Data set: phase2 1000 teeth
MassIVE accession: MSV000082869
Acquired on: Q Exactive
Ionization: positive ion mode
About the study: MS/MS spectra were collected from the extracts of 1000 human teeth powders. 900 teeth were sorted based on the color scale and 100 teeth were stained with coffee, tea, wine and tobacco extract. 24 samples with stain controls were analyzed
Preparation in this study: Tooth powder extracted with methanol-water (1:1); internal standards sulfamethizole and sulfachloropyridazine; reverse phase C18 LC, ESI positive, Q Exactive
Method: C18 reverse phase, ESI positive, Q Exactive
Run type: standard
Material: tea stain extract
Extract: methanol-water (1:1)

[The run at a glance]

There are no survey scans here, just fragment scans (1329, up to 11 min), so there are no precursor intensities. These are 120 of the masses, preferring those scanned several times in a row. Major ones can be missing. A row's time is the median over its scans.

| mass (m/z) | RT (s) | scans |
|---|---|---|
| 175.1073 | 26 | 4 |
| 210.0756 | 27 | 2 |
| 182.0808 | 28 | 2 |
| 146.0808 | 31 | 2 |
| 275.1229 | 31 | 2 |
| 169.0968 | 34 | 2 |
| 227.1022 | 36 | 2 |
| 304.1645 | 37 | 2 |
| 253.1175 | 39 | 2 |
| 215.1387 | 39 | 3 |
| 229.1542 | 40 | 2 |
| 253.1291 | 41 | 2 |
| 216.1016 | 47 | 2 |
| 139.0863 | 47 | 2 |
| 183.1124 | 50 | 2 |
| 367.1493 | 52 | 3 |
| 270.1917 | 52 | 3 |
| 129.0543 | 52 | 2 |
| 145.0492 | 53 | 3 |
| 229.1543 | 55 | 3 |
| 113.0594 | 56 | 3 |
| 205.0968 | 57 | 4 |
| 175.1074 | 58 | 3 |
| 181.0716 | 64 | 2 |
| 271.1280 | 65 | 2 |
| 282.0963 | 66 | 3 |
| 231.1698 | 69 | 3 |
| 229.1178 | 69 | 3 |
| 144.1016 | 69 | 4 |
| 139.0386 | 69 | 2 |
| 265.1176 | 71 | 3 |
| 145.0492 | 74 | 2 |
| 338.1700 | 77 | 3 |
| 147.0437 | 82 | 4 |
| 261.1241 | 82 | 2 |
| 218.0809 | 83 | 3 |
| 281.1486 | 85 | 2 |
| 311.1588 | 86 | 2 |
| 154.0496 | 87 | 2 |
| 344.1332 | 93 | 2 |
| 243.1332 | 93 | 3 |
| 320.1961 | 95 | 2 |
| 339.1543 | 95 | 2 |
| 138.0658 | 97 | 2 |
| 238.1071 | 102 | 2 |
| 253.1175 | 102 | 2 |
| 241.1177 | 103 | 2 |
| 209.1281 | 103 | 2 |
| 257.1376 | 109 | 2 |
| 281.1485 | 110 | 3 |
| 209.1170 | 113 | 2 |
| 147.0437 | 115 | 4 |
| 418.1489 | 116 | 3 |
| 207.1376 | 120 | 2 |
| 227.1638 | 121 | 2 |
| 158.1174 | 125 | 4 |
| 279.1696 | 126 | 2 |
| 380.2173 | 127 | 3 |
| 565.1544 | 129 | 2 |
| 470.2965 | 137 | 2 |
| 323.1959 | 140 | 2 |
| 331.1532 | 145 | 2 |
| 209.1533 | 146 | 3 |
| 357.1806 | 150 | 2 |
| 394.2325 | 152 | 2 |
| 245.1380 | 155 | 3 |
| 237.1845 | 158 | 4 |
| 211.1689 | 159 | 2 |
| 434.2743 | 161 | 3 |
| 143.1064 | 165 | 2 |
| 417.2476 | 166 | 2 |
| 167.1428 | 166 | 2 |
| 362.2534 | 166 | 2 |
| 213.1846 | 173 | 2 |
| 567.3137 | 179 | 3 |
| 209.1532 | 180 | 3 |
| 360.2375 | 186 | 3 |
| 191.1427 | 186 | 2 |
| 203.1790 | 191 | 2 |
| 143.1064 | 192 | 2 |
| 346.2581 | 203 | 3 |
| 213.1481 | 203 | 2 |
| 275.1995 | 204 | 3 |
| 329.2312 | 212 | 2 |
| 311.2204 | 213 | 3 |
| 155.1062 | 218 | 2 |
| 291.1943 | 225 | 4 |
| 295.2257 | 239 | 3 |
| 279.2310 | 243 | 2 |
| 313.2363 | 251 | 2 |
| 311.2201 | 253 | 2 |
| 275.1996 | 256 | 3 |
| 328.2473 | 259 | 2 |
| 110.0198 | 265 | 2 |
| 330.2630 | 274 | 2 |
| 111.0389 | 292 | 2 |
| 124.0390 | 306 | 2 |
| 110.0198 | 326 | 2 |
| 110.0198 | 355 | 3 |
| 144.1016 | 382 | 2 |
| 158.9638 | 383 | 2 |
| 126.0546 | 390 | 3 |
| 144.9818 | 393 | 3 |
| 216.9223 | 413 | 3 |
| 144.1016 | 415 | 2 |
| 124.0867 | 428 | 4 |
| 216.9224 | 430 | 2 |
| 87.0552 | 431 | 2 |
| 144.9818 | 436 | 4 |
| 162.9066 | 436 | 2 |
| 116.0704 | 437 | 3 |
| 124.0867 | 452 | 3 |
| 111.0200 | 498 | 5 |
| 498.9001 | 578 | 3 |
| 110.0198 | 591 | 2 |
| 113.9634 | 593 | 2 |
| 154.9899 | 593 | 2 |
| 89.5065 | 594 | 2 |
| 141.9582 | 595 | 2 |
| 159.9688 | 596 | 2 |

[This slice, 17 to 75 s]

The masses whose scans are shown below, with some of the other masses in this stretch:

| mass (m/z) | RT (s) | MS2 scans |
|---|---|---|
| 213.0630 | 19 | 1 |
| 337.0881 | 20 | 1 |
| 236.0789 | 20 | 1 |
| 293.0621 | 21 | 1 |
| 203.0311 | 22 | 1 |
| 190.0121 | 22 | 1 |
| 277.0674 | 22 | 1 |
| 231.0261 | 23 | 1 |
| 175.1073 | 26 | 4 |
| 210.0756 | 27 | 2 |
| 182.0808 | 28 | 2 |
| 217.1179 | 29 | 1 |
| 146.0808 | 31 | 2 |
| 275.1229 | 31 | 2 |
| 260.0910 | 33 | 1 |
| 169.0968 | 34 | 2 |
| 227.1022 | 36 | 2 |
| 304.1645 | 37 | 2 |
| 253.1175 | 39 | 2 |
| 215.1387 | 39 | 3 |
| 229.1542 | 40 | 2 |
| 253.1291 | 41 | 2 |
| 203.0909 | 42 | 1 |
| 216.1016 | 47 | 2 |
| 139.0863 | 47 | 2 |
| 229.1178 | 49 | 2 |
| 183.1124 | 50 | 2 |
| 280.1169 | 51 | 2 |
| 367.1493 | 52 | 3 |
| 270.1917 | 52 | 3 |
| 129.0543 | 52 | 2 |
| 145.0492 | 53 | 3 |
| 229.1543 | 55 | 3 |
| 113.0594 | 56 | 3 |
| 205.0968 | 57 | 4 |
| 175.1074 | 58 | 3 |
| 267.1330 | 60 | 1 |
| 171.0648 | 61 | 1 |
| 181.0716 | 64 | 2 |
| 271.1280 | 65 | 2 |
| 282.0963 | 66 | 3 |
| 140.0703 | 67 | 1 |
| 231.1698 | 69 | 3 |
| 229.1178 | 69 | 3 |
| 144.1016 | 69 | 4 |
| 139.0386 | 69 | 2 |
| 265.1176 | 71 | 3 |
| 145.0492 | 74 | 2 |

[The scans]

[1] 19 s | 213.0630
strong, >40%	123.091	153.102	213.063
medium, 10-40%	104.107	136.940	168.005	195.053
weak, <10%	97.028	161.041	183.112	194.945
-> The ion is C7H14KN2O3+. Class: Carboxylic acids and derivatives. This ion alone may not settle the call.
Peak assignments: m/z 213.063 C7H14KN2O3+ precursor; m/z 195.053 C7H12KN2O2+ loss of H2O; m/z 168.005 C5H7KNO3+ loss of C2H7N; m/z 123.091 C7H11N2+; m/z 104.107 C5H14NO+; m/z 97.028 C5H5O2+

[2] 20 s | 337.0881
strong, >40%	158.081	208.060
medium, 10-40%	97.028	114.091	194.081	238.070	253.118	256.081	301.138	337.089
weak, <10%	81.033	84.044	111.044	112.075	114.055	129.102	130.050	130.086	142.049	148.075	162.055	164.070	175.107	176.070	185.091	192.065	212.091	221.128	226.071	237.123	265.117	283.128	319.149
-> Fragments with one fitting formula: 130.050 C5H8NO3+, 114.091 C6H12NO+, 114.055 C5H8NO2+, 112.075 C6H10NO+, 111.044 C6H7O2+, 97.028 C5H5O2+, 84.044 C4H6NO+, 81.033 C5H5O+.

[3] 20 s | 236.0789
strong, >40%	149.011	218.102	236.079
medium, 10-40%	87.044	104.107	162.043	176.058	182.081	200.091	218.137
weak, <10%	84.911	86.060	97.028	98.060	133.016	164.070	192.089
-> Mass differences fit C2H4O2 to 176.058. Fragments with one fitting formula: 104.107 C5H14NO+, 98.060 C5H8NO+, 97.028 C5H5O2+, 87.044 C4H7O2+, 86.060 C4H8NO+. Often a marker: 104.107 (choline); isomers are possible.

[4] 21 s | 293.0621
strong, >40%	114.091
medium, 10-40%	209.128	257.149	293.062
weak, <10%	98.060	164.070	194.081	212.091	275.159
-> Ranked ion formulas (unconfirmed): C10H17N2O4S2+, score 0.23.

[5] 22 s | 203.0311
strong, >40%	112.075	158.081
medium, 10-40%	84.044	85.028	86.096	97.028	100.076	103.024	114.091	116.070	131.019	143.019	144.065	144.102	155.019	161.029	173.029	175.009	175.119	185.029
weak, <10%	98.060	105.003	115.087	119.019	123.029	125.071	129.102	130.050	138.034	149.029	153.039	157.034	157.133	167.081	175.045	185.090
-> Fragments with one fitting formula: 98.060 C5H8NO+, 97.028 C5H5O2+, 85.028 C4H5O2+, 84.044 C4H6NO+. Often a marker: 84.044 (glutamate or glutamine fragment); isomers are possible.

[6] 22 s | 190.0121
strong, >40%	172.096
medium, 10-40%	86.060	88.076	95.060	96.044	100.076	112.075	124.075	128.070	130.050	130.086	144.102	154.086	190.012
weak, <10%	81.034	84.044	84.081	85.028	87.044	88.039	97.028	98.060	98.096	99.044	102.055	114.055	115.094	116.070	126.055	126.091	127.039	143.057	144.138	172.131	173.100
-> Fragments with one fitting formula: 97.028 C5H5O2+.

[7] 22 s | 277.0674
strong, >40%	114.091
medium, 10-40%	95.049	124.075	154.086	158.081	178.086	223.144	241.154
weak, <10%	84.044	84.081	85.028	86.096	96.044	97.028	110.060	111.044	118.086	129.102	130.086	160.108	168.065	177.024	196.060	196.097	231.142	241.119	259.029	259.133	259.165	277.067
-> Fragments with one fitting formula: 160.108 C6H14N3O2+, 158.081 C7H12NO3+, 124.075 C7H10NO+, 118.086 C5H12NO2+, 114.091 C6H12NO+, 97.028 C5H5O2+, 95.049 C6H7O+.

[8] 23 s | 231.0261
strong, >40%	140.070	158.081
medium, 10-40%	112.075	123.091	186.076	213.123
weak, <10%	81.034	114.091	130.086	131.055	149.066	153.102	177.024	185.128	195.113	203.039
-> No annotation.

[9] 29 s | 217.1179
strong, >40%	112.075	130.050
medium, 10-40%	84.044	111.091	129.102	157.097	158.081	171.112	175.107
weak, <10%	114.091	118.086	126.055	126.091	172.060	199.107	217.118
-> [M+H]+ of C9H16N2O4; best candidate, uncertain: N-acetyltheanine, CCNC(=O)CCC(NC(C)=O)C(=O)O. Class: Carboxylic acids and derivatives.
Peak assignments: m/z 217.118 C9H17N2O4+ precursor; m/z 199.107 C9H15N2O3+ loss of H2O; m/z 175.107 C7H15N2O3+ loss of C2H2O; m/z 172.060 C7H10NO4+ loss of C2H7N; m/z 171.112 C8H15N2O2+ loss of CH2O2; m/z 158.081 C7H12NO3+ loss of C2H5NO; m/z 157.097 C7H13N2O2+ loss of C2H4O2; m/z 130.050 C5H8NO3+ loss of C4H9NO; m/z 129.102 C6H13N2O+ loss of C3H4O3; m/z 126.055 C6H8NO2+ loss of C3H9NO2; m/z 114.091 C6H12NO+; m/z 112.075 C6H10NO+; m/z 111.091 C6H11N2+; m/z 84.044 C4H6NO+
Ranked candidates for C9H16N2O4 [M+H]+: N-acetyltheanine, CCNC(=O)CCC(NC(C)=O)C(=O)O: 0.53; something else: 0.47

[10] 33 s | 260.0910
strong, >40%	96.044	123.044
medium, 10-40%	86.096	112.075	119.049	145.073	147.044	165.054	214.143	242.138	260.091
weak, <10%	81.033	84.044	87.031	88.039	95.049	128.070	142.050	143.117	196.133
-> Tentative composition C14H14NO4+. The call may need more than this one scan.
Peak assignments: m/z 260.091 C14H14NO4+ precursor; m/z 165.054 C9H9O3+ loss of C5H5NO; m/z 147.044 C9H7O2+; m/z 142.050 C6H8NO3+; m/z 123.044 C7H7O2+; m/z 119.049 C8H7O+; m/z 112.075 C6H10NO+; m/z 96.044 C5H6NO+; m/z 95.049 C6H7O+; m/z 84.044 C4H6NO+; m/z 81.033 C5H5O+

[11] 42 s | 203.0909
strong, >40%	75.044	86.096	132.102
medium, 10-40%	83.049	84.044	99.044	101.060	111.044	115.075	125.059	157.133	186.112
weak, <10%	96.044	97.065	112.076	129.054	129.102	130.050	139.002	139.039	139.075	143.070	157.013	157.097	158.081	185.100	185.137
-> Fragments with one fitting formula: 158.081 C7H12NO3+, 143.070 C7H11O3+, 130.050 C5H8NO3+, 129.054 C6H9O3+, 125.059 C7H9O2+, 115.075 C6H11O2+, 111.044 C6H7O2+, 101.060 C5H9O2+, 99.044 C5H7O2+, 96.044 C5H6NO+, 84.044 C4H6NO+, 83.049 C5H7O+, 75.044 C3H7O2+.

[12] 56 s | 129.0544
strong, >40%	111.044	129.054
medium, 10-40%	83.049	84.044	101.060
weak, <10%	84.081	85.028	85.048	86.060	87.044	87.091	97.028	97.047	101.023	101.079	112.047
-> Mass differences fit H2O to 111.044, CO to 101.060, C2H4 to 101.023, CH2O2 to 83.049. Fragments with one fitting formula: 111.044 C6H7O2+, 101.060 C5H9O2+, 101.023 C4H5O3+, 97.028 C5H5O2+, 87.044 C4H7O2+, 84.044 C4H6NO+, 83.049 C5H7O+. Often a marker: 84.044 (glutamate or glutamine fragment); isomers are possible.

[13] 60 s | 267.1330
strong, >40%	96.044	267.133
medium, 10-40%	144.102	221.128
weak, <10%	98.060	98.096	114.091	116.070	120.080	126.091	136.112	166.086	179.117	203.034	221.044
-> [M+H]+ of C13H18N2O4; best candidate, uncertain: 3-methyl-2-(2-pyridin-3-yloxypropanoylamino)butanoic acid, CC(Oc1cccnc1)C(=O)NC(C(=O)O)C(C)C. Class: Carboxylic acids and derivatives.
Peak assignments: m/z 267.133 C13H19N2O4+ precursor; m/z 221.128 C12H17N2O2+ loss of CH2O2; m/z 166.086 C9H12NO2+; m/z 144.102 C7H14NO2+; m/z 126.091 C7H12NO+; m/z 120.080 C8H10N+; m/z 116.070 C5H10NO2+; m/z 114.091 C6H12NO+; m/z 98.096 C6H12N+; m/z 96.044 C5H6NO+
Ranked candidates for C13H18N2O4 [M+H]+: 3-methyl-2-(2-pyridin-3-yloxypropanoylamino)butanoic acid, CC(Oc1cccnc1)C(=O)NC(C(=O)O)C(C)C: 0.51; something else: 0.49

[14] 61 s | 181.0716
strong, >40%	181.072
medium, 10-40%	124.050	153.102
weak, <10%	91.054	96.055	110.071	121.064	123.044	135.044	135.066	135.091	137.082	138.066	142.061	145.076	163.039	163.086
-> Likely formula C7H8N4O2 ([M+H]+, ion C7H9N4O2+).

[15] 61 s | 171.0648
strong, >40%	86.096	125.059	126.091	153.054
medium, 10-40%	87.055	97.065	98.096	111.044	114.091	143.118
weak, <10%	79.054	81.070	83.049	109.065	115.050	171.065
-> Mass differences fit H2O to 153.054, CH2O2 to 125.059, C2H4O2 to 111.044, C2H2O3 to 97.065. Fragments with one fitting formula: 153.054 C8H9O3+, 125.059 C7H9O2+, 115.050 C4H7N2O2+, 111.044 C6H7O2+, 109.065 C7H9O+, 97.065 C6H9O+, 81.070 C6H9+, 79.054 C6H7+.

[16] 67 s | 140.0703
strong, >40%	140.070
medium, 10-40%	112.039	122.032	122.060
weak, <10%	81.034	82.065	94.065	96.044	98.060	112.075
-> Likely formula C7H9NO2 ([M+H]+, ion C7H10NO2+).
Peak assignments: m/z 140.070 C7H10NO2+ precursor; m/z 122.060 C7H8NO+ loss of H2O; m/z 112.075 C6H10NO+ loss of CO; m/z 112.039 C5H6NO2+ loss of C2H4; m/z 98.060 C5H8NO+ loss of C2H2O; m/z 96.044 C5H6NO+ loss of C2H4O; m/z 94.065 C6H8N+ loss of CH2O2; m/z 82.065 C5H8N+ loss of C2H2O2; m/z 81.034 C5H5O+ loss of C2H5NO

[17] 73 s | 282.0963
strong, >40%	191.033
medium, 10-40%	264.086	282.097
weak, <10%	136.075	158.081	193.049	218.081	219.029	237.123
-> The ion is C13H16NO6+.
Peak assignments: m/z 282.097 C13H16NO6+ precursor; m/z 264.086 C13H14NO5+ loss of H2O; m/z 219.029 C11H7O5+; m/z 191.033 C10H7O4+ loss of C3H9NO2; m/z 136.075 C8H10NO+

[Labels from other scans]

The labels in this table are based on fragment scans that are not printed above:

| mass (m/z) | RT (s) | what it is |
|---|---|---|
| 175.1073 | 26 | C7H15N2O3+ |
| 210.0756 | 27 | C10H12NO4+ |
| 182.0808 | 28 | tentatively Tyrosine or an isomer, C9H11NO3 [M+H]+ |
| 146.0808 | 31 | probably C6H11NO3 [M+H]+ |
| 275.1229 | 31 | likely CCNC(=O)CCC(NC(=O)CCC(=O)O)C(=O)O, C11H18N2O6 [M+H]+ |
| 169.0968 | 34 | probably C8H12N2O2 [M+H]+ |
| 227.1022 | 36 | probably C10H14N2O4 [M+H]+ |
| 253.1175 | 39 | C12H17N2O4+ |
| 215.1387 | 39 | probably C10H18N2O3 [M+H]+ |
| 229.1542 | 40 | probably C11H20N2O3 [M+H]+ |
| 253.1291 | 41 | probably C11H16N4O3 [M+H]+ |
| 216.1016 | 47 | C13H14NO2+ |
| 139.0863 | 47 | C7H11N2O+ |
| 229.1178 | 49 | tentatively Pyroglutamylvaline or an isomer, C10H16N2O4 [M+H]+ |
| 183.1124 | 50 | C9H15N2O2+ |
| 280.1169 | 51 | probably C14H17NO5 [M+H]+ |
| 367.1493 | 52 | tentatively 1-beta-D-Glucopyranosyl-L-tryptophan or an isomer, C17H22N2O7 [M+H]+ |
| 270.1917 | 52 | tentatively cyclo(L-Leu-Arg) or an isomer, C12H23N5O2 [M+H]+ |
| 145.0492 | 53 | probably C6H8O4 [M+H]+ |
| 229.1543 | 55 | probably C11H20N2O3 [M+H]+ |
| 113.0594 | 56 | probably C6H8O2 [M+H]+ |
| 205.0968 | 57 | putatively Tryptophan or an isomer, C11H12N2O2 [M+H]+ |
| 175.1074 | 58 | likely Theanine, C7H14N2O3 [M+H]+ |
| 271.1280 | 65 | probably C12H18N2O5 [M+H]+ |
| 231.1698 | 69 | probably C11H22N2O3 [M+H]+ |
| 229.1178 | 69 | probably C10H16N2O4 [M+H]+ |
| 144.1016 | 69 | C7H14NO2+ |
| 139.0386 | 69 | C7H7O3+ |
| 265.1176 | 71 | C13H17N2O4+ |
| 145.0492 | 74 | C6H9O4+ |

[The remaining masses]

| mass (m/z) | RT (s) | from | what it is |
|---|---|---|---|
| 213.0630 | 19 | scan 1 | probably C7H14KN2O3+ |
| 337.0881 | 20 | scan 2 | unlabelled |
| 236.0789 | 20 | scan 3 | unlabelled |
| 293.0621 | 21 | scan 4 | unlabelled |
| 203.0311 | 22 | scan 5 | unlabelled |
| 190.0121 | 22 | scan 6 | unlabelled |
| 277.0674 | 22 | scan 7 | unlabelled |
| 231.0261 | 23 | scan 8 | unlabelled |
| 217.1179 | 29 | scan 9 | tentatively N-acetyltheanine, C9H16N2O4 [M+H]+ |
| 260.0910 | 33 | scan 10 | tentatively C14H14NO4+ |
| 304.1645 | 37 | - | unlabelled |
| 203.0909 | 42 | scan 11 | unlabelled |
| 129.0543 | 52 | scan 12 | unlabelled |
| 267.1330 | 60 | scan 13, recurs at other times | tentatively 3-methyl-2-(2-pyridin-3-yloxypropanoylamino)butanoic acid, C13H18N2O4 [M+H]+ (perhaps background, or a peak's tail) |
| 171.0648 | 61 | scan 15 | unlabelled |
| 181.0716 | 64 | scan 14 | probably C7H8N4O2 [M+H]+ |
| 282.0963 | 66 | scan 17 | C13H16NO6+ |
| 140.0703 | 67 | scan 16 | probably C7H9NO2 [M+H]+ |